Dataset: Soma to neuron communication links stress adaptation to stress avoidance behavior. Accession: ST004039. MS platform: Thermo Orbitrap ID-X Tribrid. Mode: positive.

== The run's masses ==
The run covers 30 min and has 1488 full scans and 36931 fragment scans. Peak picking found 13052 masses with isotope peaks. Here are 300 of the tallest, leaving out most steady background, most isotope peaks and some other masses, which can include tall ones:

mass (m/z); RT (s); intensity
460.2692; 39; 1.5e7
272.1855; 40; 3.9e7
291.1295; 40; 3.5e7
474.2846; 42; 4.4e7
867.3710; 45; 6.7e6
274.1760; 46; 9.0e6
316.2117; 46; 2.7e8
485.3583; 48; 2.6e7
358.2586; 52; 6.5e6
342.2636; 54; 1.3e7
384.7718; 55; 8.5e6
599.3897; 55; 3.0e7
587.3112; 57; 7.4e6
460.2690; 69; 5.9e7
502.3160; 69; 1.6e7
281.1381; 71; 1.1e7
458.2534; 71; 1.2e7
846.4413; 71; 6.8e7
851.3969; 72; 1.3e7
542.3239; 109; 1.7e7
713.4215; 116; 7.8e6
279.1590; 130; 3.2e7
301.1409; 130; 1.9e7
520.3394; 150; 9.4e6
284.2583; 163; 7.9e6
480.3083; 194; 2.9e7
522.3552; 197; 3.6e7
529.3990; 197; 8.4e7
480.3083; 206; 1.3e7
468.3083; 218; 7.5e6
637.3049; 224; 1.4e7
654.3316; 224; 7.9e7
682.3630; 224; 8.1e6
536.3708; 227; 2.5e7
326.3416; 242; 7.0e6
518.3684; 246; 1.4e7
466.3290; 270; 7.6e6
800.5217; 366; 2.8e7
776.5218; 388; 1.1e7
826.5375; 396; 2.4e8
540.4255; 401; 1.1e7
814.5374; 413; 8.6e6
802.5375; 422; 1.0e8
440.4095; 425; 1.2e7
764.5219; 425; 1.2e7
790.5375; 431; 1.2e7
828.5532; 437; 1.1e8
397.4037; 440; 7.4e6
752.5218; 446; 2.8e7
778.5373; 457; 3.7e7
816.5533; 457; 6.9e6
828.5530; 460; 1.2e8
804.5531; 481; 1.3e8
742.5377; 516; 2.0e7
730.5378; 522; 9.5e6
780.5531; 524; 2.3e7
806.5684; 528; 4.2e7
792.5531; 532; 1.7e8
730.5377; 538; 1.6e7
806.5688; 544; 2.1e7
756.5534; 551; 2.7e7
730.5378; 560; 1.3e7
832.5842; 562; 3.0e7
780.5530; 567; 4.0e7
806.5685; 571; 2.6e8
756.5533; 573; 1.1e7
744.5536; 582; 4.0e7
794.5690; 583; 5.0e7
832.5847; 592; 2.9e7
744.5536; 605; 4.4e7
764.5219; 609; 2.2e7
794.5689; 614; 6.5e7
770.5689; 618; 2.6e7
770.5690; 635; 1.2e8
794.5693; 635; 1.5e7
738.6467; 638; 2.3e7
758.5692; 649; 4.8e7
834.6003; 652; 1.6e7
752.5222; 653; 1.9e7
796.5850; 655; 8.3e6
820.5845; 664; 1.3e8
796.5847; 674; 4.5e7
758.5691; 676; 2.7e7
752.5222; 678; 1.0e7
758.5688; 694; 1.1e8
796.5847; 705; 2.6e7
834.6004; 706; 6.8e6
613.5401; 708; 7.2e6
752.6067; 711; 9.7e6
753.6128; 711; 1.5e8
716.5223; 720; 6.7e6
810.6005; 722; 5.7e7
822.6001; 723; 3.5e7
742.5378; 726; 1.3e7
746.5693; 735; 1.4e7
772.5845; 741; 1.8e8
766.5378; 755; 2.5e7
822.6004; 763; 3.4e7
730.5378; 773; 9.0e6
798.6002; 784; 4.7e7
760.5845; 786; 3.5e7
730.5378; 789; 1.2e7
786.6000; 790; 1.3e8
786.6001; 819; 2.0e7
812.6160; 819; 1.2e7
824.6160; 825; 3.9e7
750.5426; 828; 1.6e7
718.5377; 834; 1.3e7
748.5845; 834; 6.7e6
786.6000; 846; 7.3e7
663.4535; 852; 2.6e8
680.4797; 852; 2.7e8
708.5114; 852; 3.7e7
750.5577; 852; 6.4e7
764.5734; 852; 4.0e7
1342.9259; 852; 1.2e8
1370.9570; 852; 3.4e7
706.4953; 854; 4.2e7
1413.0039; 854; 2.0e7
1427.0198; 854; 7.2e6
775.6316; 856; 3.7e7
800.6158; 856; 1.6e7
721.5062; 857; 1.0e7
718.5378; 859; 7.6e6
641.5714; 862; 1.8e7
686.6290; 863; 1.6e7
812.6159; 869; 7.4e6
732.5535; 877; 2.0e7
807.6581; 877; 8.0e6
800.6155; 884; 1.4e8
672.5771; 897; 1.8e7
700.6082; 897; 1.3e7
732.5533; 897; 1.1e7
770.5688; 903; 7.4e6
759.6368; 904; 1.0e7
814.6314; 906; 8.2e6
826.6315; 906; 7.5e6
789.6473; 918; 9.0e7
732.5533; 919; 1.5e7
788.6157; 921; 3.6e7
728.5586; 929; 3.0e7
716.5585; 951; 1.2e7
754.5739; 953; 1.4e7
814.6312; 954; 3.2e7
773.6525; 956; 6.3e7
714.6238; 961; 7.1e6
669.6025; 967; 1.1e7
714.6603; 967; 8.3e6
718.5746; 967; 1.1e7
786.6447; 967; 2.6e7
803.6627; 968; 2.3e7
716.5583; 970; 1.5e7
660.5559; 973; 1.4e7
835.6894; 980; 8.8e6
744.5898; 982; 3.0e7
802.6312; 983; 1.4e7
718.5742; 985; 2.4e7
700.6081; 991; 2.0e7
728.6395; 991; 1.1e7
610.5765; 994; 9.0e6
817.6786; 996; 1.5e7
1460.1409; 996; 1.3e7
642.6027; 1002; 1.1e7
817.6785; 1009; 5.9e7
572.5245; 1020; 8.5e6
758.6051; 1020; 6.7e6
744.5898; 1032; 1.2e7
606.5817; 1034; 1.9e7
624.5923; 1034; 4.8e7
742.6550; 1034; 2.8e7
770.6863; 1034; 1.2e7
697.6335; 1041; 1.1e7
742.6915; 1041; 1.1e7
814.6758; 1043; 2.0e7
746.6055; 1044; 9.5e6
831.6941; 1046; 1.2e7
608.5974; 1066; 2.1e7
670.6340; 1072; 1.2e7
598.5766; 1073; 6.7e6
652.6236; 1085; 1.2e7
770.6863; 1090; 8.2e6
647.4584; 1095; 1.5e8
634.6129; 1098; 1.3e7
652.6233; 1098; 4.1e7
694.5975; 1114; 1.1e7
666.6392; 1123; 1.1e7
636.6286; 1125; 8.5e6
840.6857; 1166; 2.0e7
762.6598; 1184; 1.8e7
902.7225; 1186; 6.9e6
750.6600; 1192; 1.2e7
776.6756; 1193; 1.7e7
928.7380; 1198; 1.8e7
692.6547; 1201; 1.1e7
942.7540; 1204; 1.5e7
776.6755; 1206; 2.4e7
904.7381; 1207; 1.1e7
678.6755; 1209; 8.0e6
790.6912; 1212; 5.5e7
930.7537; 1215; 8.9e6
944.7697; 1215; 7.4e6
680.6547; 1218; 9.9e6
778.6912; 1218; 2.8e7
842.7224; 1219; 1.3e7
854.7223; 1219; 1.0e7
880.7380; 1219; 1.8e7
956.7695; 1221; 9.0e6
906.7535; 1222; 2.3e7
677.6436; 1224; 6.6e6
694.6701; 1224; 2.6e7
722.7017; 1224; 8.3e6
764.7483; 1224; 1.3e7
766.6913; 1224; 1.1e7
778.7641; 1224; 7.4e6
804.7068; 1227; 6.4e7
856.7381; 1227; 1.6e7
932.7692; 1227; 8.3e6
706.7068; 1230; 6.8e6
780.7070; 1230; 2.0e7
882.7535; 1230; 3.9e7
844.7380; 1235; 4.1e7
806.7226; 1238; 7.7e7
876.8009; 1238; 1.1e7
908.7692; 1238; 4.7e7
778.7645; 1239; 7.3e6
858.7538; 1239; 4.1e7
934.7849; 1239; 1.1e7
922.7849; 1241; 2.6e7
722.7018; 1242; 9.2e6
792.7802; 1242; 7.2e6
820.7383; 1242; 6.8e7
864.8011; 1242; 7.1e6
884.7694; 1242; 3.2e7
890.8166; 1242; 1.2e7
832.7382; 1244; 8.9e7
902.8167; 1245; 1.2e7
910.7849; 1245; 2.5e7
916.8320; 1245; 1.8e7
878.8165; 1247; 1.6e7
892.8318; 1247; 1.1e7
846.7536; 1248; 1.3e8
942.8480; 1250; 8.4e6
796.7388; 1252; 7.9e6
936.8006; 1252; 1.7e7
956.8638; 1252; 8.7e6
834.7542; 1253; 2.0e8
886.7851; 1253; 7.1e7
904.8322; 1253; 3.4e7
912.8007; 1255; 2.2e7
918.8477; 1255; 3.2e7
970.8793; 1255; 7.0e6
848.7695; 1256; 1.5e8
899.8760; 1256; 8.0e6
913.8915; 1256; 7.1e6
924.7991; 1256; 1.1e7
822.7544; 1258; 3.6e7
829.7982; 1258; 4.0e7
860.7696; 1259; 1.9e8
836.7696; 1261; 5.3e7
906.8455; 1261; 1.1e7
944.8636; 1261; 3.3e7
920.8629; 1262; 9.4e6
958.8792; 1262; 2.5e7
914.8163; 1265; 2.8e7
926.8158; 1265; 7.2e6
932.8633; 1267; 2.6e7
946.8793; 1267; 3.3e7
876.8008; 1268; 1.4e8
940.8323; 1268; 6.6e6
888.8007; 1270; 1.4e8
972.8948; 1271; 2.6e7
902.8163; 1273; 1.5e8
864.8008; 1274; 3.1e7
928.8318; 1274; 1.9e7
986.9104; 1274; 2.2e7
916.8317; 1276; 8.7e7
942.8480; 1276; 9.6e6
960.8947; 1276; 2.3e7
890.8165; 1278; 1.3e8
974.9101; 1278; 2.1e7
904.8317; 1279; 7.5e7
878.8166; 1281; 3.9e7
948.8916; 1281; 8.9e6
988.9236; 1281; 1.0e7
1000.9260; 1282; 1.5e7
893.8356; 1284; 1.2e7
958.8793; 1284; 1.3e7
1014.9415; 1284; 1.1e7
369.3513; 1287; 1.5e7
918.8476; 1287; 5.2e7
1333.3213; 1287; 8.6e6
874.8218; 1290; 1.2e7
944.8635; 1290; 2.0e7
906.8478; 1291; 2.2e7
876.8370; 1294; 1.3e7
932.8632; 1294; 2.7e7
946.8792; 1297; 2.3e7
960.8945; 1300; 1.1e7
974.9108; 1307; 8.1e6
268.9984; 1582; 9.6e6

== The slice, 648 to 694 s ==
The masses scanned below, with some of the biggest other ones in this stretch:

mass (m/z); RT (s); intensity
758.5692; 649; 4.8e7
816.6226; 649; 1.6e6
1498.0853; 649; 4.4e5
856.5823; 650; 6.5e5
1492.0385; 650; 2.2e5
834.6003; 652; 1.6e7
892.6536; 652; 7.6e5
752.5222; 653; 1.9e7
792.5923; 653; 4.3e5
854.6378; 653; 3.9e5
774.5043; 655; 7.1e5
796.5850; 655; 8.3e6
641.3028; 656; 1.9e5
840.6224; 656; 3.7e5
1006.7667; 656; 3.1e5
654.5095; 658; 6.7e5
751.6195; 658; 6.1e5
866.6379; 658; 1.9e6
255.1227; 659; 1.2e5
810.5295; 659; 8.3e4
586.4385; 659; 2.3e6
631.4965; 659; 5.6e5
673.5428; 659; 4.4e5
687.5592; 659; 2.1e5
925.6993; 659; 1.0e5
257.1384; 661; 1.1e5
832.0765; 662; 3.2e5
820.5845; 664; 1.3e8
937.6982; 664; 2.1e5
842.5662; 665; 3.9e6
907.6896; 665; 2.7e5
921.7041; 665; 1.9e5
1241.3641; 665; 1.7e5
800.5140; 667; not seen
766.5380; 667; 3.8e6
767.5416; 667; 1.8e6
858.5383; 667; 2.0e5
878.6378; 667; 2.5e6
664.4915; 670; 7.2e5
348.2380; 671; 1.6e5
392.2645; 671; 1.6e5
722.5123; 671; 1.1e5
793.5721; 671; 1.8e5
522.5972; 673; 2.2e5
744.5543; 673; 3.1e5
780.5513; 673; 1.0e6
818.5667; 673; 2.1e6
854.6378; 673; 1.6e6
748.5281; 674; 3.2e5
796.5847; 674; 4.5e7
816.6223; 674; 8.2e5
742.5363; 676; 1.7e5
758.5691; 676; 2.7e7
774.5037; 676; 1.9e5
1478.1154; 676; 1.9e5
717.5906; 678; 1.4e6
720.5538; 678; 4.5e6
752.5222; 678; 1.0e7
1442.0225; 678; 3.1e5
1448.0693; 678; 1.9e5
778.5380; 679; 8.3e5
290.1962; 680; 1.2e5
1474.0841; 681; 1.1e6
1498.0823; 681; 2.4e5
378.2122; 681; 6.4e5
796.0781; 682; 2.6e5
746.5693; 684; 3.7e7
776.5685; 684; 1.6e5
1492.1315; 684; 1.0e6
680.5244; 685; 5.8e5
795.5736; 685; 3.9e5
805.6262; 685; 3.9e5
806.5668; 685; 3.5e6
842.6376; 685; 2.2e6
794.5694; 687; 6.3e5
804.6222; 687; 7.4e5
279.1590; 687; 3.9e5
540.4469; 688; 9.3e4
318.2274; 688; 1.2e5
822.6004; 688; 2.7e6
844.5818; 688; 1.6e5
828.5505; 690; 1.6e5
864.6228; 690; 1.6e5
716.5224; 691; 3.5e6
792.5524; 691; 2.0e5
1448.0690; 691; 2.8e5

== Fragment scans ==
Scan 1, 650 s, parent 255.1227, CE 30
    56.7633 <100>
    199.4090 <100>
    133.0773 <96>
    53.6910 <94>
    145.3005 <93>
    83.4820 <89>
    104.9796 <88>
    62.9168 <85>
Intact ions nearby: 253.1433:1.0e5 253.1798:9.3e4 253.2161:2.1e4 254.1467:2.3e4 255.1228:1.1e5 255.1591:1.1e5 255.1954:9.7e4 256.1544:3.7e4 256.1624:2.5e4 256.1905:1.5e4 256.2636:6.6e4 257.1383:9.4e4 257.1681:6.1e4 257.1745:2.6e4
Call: Best ion formula, uncertain: C13H19O5+. This ion alone may not settle the call. Much of the strong signal is not assigned to this ion. The spectrum may be mixed.

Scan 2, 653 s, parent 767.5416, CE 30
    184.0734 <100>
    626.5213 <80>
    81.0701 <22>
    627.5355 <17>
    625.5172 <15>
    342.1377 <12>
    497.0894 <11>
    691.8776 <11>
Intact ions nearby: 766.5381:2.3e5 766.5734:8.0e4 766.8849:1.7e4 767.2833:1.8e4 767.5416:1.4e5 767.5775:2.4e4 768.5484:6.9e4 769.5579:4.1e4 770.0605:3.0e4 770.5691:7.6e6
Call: Ion formula C43H77NO8P+; adduct and structure open. The selected precursor is its M+1 isotope peak. Estimated probability 0.98.

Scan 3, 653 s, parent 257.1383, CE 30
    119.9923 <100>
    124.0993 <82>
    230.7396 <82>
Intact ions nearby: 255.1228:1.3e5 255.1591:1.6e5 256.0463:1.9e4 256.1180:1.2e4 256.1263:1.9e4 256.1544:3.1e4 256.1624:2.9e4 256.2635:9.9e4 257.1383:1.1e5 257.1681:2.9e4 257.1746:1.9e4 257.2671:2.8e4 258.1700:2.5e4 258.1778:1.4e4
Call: Best ion formula, uncertain: C13H21O5+. This ion alone may not settle the call.

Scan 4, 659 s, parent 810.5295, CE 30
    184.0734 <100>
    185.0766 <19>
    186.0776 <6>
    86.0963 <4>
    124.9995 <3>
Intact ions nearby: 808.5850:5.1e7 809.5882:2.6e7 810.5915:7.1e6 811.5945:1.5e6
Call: Ion formula C44H77NO10P+; adduct and structure open. Estimated probability 1.00. Class: Glycerophospholipids.
Annotated peaks: 184.0734 C5H15NO4P+ | 86.0963 C5H12N+
Ranked candidates: CCCCCCCCCCCCCCCC(=O)OCC(COP(=O)([O-])OCC[N+](C)(C)C)OC(=O)CCCC=CCC1C=CC(=O)C1=CC1OC1CCCCC as [M+H]+, p=0.10 | CCCCCC(=O)C=CC=CCCCCCCCC(=O)OCC(COP(=O)(O)OCC[N+](C)(C)C)OC(=O)CCCCCCCCc1oc(CCC)c(C)c1C as [M+H]+, p=0.09 | CCC=CCC(O)C=CC=CCCCCCCCC(=O)OC(COC(=O)CCCCCCCCc1oc(CCC)c(C)c1C)COP(=O)(O)OCC[N+](C)(C)C as [M+H]+, p=0.07 | CCC=CCC=CC=CC(O)CCCCCCCC(=O)OC(COC(=O)CCCCCCCCc1oc(CCC)c(C)c1C)COP(=O)(O)OCC[N+](C)(C)C as [M+H]+, p=0.07 | CCCCCC=CC=CC(=O)CCCCCCCC(=O)OCC(COP(=O)(O)OCC[N+](C)(C)C)OC(=O)CCCCCCCCc1oc(CCC)c(C)c1C as [M+H]+, p=0.07 | none of these, p=0.60

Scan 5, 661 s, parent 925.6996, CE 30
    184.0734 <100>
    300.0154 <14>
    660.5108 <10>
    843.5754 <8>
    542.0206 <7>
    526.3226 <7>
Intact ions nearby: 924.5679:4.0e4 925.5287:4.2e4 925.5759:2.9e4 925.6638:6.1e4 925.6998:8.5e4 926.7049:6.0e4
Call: Tentatively the lipid PC 44:5;O (C52H94NO9P, [M+NH4]+). Estimated probability 0.62. The spectrum may be mixed.
Annotated peaks: 660.5108 C40H71NO4P+ | 184.0734 C5H15NO4P+

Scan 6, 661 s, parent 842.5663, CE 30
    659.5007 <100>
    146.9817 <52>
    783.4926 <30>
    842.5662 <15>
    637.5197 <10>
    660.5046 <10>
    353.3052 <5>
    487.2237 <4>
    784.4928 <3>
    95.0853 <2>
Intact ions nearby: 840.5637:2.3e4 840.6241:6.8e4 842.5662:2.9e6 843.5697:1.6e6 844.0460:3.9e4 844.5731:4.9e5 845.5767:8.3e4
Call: Likely formula C47H82NO8P ([M+Na]+, ion C47H82NNaO8P+). Estimated probability 0.97.
Annotated peaks: 842.5662 C47H82NNaO8P+ precursor | 783.4926 C44H73NaO8P+ (loss of C3H9N) | 353.3052 C22H41O3+ | 146.9817 C2H5NaO4P+

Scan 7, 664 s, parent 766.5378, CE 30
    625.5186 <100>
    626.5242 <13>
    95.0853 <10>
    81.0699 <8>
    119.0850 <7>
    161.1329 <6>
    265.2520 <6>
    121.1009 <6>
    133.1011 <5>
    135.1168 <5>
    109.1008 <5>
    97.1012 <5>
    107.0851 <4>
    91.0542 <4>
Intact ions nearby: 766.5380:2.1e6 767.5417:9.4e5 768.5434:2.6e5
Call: Lipid: PE 38:5 (C43H76NO8P, [M+H]+). Only the total of carbons and double bonds is known.
Annotated peaks: 625.5186 C41H69O4+ | 265.2520 C18H33O+ | 161.1329 C12H17+ | 135.1168 C10H15+ | 133.1011 C10H13+ | 121.1009 C9H13+ | 119.0850 C9H11+ | 109.1008 C8H13+ | 107.0851 C8H11+ | 97.1012 C7H13+ | 95.0853 C7H11+ | 91.0542 C7H7+ | 81.0699 C6H9+

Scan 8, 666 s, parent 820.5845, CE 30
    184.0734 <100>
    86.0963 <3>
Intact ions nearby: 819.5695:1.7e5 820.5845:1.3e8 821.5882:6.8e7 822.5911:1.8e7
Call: Appears at about the same time as scan 6, and the two masses fit one molecule, C47H82NO8P, as [M+Na]+ there and [M+H]+ here. The ion is then C47H83NO8P+.
Annotated peaks: 184.0734 C5H15NO4P+

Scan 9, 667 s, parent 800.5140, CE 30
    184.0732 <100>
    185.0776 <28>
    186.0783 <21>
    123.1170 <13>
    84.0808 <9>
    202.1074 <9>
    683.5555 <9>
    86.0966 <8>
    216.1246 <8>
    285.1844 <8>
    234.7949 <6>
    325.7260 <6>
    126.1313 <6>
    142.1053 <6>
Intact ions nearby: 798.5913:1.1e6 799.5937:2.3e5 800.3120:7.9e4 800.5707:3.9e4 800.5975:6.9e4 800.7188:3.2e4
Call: Fragments with one fitting formula: 123.1170 C9H15+, 86.0966 C5H12N+, 84.0808 C5H10N+. Formula: undetermined. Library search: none.

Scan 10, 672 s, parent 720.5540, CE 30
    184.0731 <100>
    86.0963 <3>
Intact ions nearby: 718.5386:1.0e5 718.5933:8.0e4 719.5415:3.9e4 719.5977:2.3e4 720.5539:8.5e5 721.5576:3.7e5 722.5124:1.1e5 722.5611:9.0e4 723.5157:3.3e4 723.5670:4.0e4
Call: Lipid PC 31:0 (C39H78NO8P, [M+H]+); chains and positions are not fixed. Estimated probability 0.99.
Annotated peaks: 184.0731 C5H15NO4P+

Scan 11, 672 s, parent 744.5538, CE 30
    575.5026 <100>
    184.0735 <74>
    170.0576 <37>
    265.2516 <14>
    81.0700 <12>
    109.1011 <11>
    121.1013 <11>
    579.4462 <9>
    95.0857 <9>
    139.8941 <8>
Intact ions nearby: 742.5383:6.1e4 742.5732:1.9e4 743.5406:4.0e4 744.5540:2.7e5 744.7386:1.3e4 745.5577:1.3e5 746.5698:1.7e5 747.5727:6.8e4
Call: Ion formula C41H79NO8P+; adduct and structure open. Estimated probability 0.99. Class: Glycerophospholipids.
Annotated peaks: 575.5026 C37H67O4+ | 265.2516 C18H33O+ | 184.0735 C5H15NO4P+ | 170.0576 C4H13NO4P+ | 121.1013 C9H13+ | 109.1011 C8H13+ | 95.0857 C7H11+ | 81.0700 C6H9+

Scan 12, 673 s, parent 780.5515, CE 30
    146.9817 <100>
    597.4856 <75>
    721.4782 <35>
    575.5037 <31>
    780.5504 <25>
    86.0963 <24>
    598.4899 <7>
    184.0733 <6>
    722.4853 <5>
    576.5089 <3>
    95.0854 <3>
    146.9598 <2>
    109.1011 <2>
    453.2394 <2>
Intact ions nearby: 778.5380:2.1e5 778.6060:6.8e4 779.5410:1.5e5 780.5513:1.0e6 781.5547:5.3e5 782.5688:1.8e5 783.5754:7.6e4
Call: Likely formula C42H80NO8P ([M+Na]+, ion C42H80NNaO8P+). Estimated probability 0.98.
Annotated peaks: 780.5504 C42H80NNaO8P+ precursor | 721.4782 C39H71NaO8P+ (loss of C3H9N) | 575.5037 C37H67O4+ | 146.9817 C2H5NaO4P+ | 86.0963 C5H12N+

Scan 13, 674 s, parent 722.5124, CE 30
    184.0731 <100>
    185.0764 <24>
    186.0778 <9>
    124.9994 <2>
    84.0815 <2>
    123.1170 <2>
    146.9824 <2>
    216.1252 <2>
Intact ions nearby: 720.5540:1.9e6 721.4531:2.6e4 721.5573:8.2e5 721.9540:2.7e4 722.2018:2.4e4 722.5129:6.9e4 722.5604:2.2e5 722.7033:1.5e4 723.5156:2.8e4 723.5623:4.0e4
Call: Ion formula C41H73NO7P+; adduct and structure open. Estimated probability 0.99.
Annotated peaks: 184.0731 C5H15NO4P+

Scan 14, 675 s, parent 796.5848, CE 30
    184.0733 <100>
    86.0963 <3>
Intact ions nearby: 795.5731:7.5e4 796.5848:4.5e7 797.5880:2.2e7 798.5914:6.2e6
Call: Best ion formula, uncertain: C45H83NO8P+.
Annotated peaks: 184.0733 C5H15NO4P+

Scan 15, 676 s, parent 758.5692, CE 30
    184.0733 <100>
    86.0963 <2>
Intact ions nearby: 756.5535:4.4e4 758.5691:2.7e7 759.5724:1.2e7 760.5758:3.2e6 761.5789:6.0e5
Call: Lipid PC 34:2 (C42H80NO8P, [M+H]+); chains and positions are not fixed. Estimated probability 0.99.
Annotated peaks: 184.0733 C5H15NO4P+

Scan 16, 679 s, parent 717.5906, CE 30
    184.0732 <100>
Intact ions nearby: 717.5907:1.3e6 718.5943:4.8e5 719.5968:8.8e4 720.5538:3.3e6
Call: Likely formula C40H81N2O6P ([M+H]+, ion C40H82N2O6P+). Estimated probability 0.94. Class: Sphingolipids.
Annotated peaks: 184.0732 C5H15NO4P+

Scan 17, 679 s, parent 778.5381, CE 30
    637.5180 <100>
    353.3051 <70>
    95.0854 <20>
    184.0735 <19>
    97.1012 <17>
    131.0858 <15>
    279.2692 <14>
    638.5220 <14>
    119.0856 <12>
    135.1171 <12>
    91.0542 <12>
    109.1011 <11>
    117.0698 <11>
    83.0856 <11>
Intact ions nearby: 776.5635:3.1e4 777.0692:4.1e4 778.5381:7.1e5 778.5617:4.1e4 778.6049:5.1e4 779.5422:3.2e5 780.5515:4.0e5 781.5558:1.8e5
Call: Ion formula C44H77NO8P+; adduct and structure open. Estimated probability 1.00.
Annotated peaks: 637.5180 C42H69O4+ | 353.3051 C22H41O3+ | 184.0735 C5H15NO4P+ | 135.1171 C10H15+ | 131.0858 C10H11+ | 119.0856 C9H11+ | 117.0698 C9H9+ | 109.1011 C8H13+ | 97.1012 C7H13+ | 95.0854 C7H11+ | 91.0542 C7H7+ | 83.0856 C6H11+

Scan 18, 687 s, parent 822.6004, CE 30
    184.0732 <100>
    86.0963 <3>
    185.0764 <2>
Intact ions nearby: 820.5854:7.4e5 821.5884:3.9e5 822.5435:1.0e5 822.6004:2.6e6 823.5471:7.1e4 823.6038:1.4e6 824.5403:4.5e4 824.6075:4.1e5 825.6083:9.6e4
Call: Ion formula C47H85NO8P+; adduct and structure open. Estimated probability 0.99. Class: Glycerophospholipids.
Annotated peaks: 184.0732 C5H15NO4P+

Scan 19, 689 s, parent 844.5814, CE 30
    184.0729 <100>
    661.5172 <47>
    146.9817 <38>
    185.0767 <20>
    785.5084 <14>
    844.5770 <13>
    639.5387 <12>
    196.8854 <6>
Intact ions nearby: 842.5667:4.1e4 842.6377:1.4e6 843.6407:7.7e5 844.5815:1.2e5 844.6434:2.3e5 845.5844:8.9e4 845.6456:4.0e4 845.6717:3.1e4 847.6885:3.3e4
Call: Ion formula C47H84NNaO8P+; adduct and structure open. Estimated probability 0.98. Class: Glycerophospholipids.
Annotated peaks: 844.5770 C47H84NNaO8P+ precursor | 785.5084 C44H75NaO8P+ (loss of C3H9N) | 146.9817 C2H5NaO4P+

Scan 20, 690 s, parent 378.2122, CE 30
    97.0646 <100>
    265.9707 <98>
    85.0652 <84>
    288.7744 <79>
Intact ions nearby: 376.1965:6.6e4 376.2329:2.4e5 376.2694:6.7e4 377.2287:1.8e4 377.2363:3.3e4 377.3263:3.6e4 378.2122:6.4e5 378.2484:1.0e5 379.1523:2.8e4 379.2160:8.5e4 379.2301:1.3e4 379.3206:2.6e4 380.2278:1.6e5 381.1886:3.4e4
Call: Best ion formula, uncertain: C17H32NO8+. This scan alone may not settle the call. Estimated probability 0.87.
Annotated peaks: 97.0646 C6H9O+ | 85.0652 C5H9O+

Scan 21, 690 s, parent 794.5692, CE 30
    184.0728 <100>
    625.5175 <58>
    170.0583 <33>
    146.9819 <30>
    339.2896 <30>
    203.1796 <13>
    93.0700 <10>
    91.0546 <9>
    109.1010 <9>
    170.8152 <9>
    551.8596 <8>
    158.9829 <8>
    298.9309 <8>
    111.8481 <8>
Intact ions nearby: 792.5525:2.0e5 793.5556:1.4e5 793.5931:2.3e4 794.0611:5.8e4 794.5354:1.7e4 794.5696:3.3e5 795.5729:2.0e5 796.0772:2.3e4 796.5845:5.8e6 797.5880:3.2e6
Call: Likely formula C45H80NO8P ([M+H]+, ion C45H81NO8P+). Estimated probability 0.96. Class: Glycerophospholipids.
Annotated peaks: 625.5175 C41H69O4+ | 339.2896 C21H39O3+ | 203.1796 C15H23+ | 184.0728 C5H15NO4P+ | 170.0583 C4H13NO4P+ | 158.9829 C5H4O4P+ | 109.1010 C8H13+ | 93.0700 C7H9+ | 91.0546 C7H7+

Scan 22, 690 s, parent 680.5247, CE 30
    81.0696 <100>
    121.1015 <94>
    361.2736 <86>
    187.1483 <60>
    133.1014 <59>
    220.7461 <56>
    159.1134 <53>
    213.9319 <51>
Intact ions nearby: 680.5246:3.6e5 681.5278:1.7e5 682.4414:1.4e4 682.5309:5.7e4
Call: Best ion formula, uncertain: C43H70NO5+.
Annotated peaks: 361.2736 C23H37O3+ | 187.1483 C14H19+ | 133.1014 C10H13+ | 121.1015 C9H13+ | 81.0696 C6H9+

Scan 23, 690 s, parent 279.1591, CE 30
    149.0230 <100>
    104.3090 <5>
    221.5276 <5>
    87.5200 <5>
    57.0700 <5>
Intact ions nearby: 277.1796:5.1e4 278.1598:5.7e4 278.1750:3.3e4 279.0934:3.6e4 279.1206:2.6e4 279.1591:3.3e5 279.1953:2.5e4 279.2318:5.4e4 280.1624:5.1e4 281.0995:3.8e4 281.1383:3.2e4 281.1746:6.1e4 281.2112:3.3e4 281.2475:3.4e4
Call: [M+H]+ of C16H22O4; a weak lead is Dibutyl phthalate, CCCCOC(=O)c1ccccc1C(=O)OCCCC or something close to it. Estimated probability 0.50. Class: Benzene and substituted derivatives. This scan alone may not settle the call.
Annotated peaks: 149.0230 C8H5O3+ | 57.0700 C4H9+
Ranked candidates for C16H22O4 [M+H]+: Dibutyl phthalate, CCCCOC(=O)c1ccccc1C(=O)OCCCC, p=0.29 | Diisobutyl phthalate, CC(C)COC(=O)c1ccccc1C(=O)OCC(C)C, p=0.08 | Octyl hydrogen phthalate, CCCCCCCCOC(=O)c1ccccc1C(=O)O, p=0.06 | MEHP, CCCCC(CC)COC(=O)c1ccccc1C(=O)O, p=0.04 | none of these, p=0.53

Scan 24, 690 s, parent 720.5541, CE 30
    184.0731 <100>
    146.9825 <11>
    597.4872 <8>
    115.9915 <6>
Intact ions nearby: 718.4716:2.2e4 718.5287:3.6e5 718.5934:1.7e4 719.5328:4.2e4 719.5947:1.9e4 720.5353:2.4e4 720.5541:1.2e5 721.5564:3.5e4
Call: Tentatively the lipid PC 31:0 (C39H78NO8P, [M+H]+). Estimated probability 0.64.
Annotated peaks: 184.0731 C5H15NO4P+

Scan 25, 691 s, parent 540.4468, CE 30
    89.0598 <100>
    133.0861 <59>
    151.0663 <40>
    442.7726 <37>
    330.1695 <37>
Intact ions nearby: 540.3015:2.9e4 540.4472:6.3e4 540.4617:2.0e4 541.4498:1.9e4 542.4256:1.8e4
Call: [M+NH4]+ of C28H58O8; a weak lead is CCCCCCCCCCCCCCOCCOCCOCCOCCOCCOCCOCCO or something close to it. Estimated probability 0.53. Class: Organooxygen compounds. This scan alone may not settle the call.

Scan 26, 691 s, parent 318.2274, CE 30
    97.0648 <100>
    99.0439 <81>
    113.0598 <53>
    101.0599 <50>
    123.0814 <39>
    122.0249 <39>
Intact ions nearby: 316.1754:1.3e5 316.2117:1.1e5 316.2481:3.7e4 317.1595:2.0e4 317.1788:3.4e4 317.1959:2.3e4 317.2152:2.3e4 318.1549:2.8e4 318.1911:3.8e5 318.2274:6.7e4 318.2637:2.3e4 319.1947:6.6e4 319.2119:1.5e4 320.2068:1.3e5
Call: Best ion formula, uncertain: C16H32NO5+. Estimated probability 0.57. The spectrum may be mixed.
Annotated peaks: 113.0598 C6H9O2+ | 101.0599 C5H9O2+ | 99.0439 C5H7O2+ | 97.0648 C6H9O+

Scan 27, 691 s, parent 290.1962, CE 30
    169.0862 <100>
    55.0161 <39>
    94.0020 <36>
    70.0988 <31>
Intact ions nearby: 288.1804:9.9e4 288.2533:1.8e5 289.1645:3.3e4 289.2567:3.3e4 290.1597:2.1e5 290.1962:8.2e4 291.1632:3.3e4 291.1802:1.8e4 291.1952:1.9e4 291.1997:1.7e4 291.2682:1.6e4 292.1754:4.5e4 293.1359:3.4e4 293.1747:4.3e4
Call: Best ion formula, uncertain: C14H28NO5+. This scan alone may not settle the call. Much of the strong signal is not assigned to this ion. The spectrum may be mixed.

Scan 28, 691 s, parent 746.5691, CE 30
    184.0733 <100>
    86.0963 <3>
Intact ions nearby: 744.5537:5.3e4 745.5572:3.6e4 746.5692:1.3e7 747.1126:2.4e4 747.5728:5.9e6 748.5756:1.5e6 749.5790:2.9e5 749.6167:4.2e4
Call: Likely formula C41H80NO8P ([M+H]+, ion C41H81NO8P+). Estimated probability 0.93. Class: Glycerophospholipids.
Annotated peaks: 184.0733 C5H15NO4P+

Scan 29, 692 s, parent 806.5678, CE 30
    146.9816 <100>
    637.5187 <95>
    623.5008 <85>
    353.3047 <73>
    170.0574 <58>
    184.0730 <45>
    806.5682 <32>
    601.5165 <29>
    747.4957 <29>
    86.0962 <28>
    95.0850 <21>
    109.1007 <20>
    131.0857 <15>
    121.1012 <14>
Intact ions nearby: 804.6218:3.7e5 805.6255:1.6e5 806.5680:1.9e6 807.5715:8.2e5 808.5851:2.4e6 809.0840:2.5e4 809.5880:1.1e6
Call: Best ion formula, uncertain: C44H82NNaO8P+. Estimated probability 0.73. Class: Glycerophospholipids. This scan alone may not settle the call.
Annotated peaks: 806.5682 C44H82NNaO8P+ precursor | 637.5187 C42H69O4+ | 353.3047 C22H41O3+ | 146.9816 C2H5NaO4P+ | 131.0857 C10H11+ | 121.1012 C9H13+ | 109.1007 C8H13+ | 95.0850 C7H11+ | 86.0962 C5H12N+

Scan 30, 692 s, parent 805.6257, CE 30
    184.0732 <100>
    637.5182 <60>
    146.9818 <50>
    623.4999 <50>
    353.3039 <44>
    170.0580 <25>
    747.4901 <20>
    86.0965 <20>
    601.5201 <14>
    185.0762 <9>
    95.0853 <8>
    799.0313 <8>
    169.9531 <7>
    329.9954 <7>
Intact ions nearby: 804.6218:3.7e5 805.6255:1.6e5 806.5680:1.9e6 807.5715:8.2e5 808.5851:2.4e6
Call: Fragments with one fitting formula: 95.0853 C7H11+, 86.0965 C5H12N+. Formula: undetermined. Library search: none.

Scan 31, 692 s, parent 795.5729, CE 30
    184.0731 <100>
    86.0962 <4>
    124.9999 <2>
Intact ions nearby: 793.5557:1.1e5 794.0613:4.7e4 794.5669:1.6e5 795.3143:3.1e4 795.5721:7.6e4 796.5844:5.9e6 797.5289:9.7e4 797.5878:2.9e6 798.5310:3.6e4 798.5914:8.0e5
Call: [M+H]+ of C45H80NO8P; a weak lead is PE-NMe2(18:3(6Z,9Z,12Z)/20:2(11Z,14Z)), CCCCCC=CCC=CCC=CCCCCC(=O)OCC(COP(=O)(O)OCCN(C)C)OC(=O)CCCCCCCCCC=CCC=CCCCCC or something close to it. Estimated probability 0.52. Class: Glycerophospholipids. The selected precursor is its M+1 isotope peak.

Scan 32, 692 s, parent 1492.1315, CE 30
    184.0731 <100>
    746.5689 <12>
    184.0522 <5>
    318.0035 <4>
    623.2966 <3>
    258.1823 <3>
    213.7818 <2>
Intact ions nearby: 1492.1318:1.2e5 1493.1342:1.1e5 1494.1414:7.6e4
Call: Comes out with scan 28, and together they fit one molecule, C41H80NO8P, as [M+H]+ there and [2M+H]+ here. Likely the lipid PC 33:1 (C41H80NO8P, [2M+H]+). This ion alone may not settle the call. Estimated probability 0.80.
Annotated peaks: 184.0731 C5H15NO4P+

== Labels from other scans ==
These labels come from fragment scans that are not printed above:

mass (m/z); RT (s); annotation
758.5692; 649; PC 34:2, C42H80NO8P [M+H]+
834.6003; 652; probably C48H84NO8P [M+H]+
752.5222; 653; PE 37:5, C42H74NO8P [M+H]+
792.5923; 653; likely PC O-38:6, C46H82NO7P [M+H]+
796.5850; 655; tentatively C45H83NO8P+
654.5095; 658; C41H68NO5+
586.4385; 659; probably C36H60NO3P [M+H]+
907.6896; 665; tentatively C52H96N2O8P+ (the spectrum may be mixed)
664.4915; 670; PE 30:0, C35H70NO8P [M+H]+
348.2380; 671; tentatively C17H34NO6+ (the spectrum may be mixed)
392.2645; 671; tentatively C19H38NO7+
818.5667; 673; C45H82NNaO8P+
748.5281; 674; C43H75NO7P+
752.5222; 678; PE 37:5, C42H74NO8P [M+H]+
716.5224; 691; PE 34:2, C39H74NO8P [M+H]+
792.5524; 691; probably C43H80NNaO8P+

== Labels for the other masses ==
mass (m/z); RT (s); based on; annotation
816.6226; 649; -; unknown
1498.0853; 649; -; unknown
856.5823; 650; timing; probably [M+Na]+ of the molecule that gives 834.6003 (C48H84NO8P)
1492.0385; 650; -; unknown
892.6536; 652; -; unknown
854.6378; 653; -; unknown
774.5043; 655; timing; probably [M+Na]+ of the molecule that gives 752.5222 (PE 37:5)
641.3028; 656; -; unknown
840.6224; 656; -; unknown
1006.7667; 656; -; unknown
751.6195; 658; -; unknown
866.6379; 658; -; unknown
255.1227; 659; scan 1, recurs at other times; tentatively C13H19O5+ (the spectrum may be mixed) (perhaps background, or a peak's tail)
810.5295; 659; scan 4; C44H77NO10P+
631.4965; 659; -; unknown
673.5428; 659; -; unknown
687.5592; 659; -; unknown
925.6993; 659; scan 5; tentatively PC 44:5;O, C52H94NO9P [M+NH4]+ (the spectrum may be mixed)
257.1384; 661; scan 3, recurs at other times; tentatively C13H21O5+ (perhaps background, or a peak's tail)
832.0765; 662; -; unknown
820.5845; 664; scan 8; probably C47H82NO8P [M+H]+
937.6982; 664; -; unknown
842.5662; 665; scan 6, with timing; probably [M+Na]+ of the molecule that gives 820.5845 (C47H82NO8P)
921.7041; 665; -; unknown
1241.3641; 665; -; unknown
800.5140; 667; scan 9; unknown
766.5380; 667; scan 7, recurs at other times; PE 38:5, C43H76NO8P [M+H]+ (perhaps background, or a peak's tail)
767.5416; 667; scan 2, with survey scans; probably an isotope peak of 766.5380
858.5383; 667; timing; probably [M+K]+ of the molecule that gives 820.5845 (C47H82NO8P)
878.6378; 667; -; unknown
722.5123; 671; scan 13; C41H73NO7P+
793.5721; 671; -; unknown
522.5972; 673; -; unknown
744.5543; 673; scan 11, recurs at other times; C41H79NO8P+ (perhaps background, or a peak's tail)
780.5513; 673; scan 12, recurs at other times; probably C42H80NO8P [M+Na]+ (perhaps background, or a peak's tail)
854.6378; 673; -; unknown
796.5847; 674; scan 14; tentatively C45H83NO8P+
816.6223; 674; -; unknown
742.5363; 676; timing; probably [M+Na]+ of the molecule that gives 720.5538 (PC 31:0)
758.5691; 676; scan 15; PC 34:2, C42H80NO8P [M+H]+
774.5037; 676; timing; probably [M+Na]+ of the molecule that gives 752.5222 (PE 37:5)
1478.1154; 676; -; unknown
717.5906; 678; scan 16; probably C40H81N2O6P [M+H]+
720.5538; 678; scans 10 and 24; PC 31:0, C39H78NO8P [M+H]+
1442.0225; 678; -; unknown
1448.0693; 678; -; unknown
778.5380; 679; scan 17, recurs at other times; C44H77NO8P+ (perhaps background, or a peak's tail)
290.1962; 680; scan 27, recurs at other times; tentatively C14H28NO5+ (the spectrum may be mixed) (perhaps background, or a peak's tail)
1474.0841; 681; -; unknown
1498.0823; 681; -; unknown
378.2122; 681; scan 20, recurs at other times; tentatively C17H32NO8+ (perhaps background, or a peak's tail)
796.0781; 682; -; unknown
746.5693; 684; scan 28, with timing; probably [M+H]+ of the molecule that gives 1492.1315 (likely PC 33:1)
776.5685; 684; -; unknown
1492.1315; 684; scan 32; likely PC 33:1, C41H80NO8P [2M+H]+
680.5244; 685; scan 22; tentatively C43H70NO5+
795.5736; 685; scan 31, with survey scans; probably an isotope peak of 794.5694
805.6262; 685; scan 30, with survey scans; probably an isotope peak of 804.6222
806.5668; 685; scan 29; tentatively C44H82NNaO8P+
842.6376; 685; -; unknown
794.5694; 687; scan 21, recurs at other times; probably C45H80NO8P [M+H]+ (perhaps background, or a peak's tail)
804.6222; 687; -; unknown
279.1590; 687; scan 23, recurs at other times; tentatively Dibutyl phthalate or an isomer, C16H22O4 [M+H]+, usually a lab contaminant (perhaps background, or a peak's tail)
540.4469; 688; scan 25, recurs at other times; tentatively CCCCCCCCCCCCCCOCCOCCOCCOCCOCCOCCOCCO or an isomer, C28H58O8 [M+NH4]+, usually a lab contaminant (perhaps background, or a peak's tail)
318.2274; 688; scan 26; tentatively C16H32NO5+ (the spectrum may be mixed)
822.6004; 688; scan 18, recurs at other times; C47H85NO8P+ (perhaps background, or a peak's tail)
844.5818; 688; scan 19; C47H84NNaO8P+
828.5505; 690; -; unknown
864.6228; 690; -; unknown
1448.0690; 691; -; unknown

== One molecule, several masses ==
- At 652 s, 2 masses probably come from one molecule, C48H84NO8P: 834.6003 [M+H]+ and 856.5823 [M+Na]+.
- At 653 s, 2 masses probably come from one molecule, PE 37:5 (C42H74NO8P): 752.5222 [M+H]+ and 774.5043 [M+Na]+.
- At 664 s, 3 masses probably come from one molecule, C47H82NO8P: 820.5845 [M+H]+, 842.5662 [M+Na]+ and 858.5383 [M+K]+.
- At 678 s, 2 masses probably come from one molecule, PC 31:0 (C39H78NO8P): 720.5538 [M+H]+ and 742.5363 [M+Na]+.
- At 678 s, 2 masses probably come from one molecule, PE 37:5 (C42H74NO8P): 752.5222 [M+H]+ and 774.5037 [M+Na]+.
- At 684 s, 2 masses probably come from one molecule, likely PC 33:1 (C41H80NO8P): 1492.1315 [2M+H]+ and 746.5693 [M+H]+.